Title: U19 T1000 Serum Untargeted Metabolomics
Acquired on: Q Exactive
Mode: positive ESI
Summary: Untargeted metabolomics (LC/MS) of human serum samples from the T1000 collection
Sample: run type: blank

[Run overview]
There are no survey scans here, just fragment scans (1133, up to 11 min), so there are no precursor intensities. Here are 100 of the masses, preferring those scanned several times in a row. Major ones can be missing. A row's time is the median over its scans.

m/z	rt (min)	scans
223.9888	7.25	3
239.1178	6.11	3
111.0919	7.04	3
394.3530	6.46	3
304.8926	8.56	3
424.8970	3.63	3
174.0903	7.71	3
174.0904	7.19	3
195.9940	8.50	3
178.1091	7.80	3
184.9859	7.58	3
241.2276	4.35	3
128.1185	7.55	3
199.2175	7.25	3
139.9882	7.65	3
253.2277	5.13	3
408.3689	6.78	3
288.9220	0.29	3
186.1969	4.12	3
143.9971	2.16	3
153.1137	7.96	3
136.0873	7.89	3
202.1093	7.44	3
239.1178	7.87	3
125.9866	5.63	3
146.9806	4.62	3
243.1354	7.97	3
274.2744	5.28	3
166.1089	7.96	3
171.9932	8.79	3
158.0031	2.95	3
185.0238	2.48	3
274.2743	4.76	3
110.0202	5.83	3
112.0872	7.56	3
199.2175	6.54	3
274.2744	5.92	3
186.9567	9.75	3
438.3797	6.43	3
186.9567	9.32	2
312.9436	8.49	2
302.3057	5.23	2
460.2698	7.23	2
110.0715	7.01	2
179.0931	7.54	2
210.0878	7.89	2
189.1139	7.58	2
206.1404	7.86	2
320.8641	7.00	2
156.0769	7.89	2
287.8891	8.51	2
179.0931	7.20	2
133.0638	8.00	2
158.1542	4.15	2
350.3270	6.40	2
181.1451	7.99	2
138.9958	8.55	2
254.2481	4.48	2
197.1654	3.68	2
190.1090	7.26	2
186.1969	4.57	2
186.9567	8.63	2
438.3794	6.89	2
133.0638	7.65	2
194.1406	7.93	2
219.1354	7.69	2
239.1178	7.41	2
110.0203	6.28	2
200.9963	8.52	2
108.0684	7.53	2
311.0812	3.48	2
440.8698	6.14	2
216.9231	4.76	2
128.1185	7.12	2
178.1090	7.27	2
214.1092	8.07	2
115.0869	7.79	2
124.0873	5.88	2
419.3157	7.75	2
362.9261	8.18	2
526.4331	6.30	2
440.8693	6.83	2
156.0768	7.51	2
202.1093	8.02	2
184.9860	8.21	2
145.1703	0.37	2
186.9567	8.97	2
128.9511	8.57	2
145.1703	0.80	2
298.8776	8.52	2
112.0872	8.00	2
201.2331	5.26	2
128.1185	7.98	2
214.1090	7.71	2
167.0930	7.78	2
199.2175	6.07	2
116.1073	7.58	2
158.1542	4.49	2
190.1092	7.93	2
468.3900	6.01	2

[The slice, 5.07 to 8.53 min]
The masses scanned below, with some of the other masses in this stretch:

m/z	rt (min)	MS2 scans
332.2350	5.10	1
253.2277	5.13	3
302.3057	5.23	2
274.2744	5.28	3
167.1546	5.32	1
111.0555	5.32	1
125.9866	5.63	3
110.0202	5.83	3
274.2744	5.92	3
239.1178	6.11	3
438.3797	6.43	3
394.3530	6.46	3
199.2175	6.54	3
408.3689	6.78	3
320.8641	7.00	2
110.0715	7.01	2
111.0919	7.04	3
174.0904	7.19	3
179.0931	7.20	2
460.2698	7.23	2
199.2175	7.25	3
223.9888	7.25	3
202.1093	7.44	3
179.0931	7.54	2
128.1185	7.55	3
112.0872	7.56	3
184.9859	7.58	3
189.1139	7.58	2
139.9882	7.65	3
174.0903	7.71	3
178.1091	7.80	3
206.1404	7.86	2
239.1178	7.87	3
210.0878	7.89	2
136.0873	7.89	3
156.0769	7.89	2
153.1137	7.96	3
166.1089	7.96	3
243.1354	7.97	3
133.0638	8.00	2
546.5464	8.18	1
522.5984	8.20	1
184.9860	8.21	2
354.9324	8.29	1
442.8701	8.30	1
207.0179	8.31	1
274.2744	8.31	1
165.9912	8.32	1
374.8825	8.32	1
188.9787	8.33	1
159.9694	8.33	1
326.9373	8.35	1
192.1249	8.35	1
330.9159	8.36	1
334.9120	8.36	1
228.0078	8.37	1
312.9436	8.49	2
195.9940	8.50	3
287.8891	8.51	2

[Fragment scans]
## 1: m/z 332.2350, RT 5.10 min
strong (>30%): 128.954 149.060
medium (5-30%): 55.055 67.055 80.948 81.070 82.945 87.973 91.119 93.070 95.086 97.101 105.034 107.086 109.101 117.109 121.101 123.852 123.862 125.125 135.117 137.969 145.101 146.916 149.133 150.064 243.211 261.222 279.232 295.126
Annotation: Fragments with one fitting formula: 149.133 C11H17+, 145.101 C11H13+, 135.117 C10H15+, 121.101 C9H13+, 109.101 C8H13+, 107.086 C8H11+, 97.101 C7H13+, 95.086 C7H11+, 93.070 C7H9+, 81.070 C6H9+, 67.055 C5H7+, 55.055 C4H7+.

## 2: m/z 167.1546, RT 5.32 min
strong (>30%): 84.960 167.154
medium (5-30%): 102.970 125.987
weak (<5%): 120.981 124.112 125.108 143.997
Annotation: Ion formula probably C10H19N2+. This spectrum alone may not be enough to confirm it. Some main peaks are unassigned, so the spectrum may be mixed.

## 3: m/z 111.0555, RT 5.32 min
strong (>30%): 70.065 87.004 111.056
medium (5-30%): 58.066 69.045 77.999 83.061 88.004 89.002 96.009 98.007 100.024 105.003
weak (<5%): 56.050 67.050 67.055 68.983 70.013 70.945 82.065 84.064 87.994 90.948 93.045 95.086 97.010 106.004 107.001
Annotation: Ion formula probably C5H7N2O+. This spectrum alone may not be enough to confirm it.

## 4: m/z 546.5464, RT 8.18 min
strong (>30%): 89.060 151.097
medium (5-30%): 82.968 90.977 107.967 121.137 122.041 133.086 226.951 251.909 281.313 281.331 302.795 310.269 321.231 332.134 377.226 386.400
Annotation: Fragments with one fitting formula: 151.097 C6H15O4+, 133.086 C6H13O3+, 89.060 C4H9O2+. Often a marker: 89.060 (polyethylene glycol unit); isomers are possible.

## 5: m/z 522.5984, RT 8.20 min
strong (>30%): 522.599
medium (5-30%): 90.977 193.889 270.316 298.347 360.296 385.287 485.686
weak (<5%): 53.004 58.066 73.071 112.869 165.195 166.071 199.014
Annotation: The ion is C36H76N+.

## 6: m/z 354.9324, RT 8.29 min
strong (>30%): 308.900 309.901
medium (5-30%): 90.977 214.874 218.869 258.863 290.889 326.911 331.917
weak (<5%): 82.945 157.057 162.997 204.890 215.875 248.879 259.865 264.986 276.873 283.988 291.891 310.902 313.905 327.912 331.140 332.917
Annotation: Reads as inorganic or metal-containing ion.

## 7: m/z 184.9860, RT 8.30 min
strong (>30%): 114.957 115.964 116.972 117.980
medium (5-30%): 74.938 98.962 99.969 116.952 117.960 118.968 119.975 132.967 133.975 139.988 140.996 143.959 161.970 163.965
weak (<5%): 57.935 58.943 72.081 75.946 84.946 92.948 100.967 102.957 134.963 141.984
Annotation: Reads as inorganic or metal-containing ion.

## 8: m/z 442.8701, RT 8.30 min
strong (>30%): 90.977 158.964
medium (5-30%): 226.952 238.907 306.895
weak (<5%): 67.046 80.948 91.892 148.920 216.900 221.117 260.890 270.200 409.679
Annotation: Reads as inorganic or metal-containing ion.

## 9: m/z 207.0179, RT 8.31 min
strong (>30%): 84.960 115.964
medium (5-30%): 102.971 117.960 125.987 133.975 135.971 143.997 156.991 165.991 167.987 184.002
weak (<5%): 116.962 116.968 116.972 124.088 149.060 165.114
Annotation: Reads as inorganic or metal-containing ion.

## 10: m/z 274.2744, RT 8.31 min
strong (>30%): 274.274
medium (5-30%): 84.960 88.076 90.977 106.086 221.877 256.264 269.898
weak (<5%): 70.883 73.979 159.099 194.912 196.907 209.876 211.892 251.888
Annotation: The ion is C16H36NO2+.

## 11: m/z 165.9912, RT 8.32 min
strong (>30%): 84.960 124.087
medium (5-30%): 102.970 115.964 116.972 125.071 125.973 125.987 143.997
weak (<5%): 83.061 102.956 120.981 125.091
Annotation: Reads as inorganic or metal-containing ion. This scan alone may not settle the call.

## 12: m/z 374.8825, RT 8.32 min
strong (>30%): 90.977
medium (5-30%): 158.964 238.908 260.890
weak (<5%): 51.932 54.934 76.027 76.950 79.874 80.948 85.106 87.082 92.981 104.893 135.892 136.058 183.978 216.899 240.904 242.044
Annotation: Reads as inorganic or metal-containing ion.

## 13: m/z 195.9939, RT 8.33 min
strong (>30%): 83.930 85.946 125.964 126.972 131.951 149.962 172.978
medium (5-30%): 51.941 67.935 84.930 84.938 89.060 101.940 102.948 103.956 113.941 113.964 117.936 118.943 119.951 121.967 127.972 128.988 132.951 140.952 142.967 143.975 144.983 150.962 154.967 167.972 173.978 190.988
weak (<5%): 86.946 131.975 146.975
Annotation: Reads as inorganic or metal-containing ion.

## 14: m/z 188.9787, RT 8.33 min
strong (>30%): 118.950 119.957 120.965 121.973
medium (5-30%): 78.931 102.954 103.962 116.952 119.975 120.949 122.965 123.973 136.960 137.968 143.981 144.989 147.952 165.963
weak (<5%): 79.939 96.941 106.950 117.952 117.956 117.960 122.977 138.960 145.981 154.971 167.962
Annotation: Reads as inorganic or metal-containing ion.

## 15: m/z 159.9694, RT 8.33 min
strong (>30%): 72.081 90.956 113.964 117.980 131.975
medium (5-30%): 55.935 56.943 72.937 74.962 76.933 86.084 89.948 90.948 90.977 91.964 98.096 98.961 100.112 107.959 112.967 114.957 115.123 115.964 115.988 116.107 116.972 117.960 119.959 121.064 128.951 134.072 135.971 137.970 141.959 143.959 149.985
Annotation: Reads as inorganic or metal-containing ion.

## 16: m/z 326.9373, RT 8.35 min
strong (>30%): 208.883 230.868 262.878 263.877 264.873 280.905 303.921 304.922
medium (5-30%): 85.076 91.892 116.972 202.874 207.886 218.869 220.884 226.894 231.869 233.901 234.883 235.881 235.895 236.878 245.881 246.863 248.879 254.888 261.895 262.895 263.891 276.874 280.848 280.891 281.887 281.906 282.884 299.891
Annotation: Reads as inorganic or metal-containing ion.

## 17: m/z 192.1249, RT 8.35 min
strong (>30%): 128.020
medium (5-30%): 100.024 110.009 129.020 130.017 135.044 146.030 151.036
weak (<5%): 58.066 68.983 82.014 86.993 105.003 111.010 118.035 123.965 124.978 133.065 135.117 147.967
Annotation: The ion is C9H14N5+. This scan alone may not settle the call. Some main peaks are unassigned, so the spectrum may be mixed.

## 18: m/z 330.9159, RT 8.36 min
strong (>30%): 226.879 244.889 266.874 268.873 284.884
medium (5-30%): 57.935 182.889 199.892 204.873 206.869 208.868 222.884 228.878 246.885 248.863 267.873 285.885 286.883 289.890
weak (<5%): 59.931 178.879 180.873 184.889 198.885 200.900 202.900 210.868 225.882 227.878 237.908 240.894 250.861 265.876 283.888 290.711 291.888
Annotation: Reads as inorganic or metal-containing ion.

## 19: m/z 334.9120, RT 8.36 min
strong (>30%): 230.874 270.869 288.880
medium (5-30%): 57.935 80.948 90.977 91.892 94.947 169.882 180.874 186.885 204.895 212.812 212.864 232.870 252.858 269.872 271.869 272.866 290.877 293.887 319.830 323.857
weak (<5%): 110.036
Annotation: Reads as inorganic or metal-containing ion.

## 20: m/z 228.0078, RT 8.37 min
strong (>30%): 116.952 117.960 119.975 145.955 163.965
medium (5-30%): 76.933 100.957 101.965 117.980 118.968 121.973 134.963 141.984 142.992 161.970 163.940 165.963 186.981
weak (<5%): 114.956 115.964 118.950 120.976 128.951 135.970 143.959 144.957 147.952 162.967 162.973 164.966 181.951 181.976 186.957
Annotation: Reads as inorganic or metal-containing ion.

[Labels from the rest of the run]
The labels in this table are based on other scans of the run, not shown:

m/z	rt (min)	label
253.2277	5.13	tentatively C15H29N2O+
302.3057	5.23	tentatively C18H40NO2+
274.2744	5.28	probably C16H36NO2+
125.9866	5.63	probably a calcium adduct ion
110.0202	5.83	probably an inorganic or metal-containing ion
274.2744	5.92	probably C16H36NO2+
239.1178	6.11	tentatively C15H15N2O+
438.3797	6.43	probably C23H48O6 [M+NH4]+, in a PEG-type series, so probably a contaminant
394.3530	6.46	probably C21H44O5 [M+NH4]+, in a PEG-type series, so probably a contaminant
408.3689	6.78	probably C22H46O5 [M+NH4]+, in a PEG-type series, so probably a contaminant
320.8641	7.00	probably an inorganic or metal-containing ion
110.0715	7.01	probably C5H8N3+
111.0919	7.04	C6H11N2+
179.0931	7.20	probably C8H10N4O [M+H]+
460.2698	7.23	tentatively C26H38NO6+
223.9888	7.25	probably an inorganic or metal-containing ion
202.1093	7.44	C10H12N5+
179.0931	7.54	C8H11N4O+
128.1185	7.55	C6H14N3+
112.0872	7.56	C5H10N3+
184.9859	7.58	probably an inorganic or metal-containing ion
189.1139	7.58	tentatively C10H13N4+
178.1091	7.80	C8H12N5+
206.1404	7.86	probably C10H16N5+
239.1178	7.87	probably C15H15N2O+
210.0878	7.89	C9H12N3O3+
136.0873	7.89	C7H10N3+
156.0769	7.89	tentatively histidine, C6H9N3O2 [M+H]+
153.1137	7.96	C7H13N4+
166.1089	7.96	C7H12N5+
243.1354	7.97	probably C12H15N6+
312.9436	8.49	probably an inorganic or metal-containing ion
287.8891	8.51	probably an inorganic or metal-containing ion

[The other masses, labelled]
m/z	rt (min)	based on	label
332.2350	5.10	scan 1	not assigned
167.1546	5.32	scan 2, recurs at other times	tentatively C10H19N2+ (the spectrum may be mixed) (perhaps background, or a peak's tail)
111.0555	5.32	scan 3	tentatively C5H7N2O+
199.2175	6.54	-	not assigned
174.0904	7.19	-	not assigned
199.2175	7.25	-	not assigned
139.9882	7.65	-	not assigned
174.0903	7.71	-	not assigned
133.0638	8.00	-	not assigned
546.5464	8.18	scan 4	not assigned
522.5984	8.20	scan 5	probably C36H76N+
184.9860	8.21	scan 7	probably an inorganic or metal-containing ion
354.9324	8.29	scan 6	probably an inorganic or metal-containing ion
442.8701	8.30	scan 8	probably an inorganic or metal-containing ion
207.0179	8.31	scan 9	probably an inorganic or metal-containing ion
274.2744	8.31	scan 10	probably C16H36NO2+
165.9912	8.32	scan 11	probably an inorganic or metal-containing ion
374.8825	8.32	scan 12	probably an inorganic or metal-containing ion
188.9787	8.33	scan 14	probably an inorganic or metal-containing ion
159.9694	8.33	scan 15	probably an inorganic or metal-containing ion
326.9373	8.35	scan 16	probably an inorganic or metal-containing ion
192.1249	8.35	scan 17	probably C9H14N5+ (the spectrum may be mixed)
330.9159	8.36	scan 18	probably an inorganic or metal-containing ion
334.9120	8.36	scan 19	probably an inorganic or metal-containing ion
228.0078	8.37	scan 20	probably an inorganic or metal-containing ion
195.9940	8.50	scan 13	probably an inorganic or metal-containing ion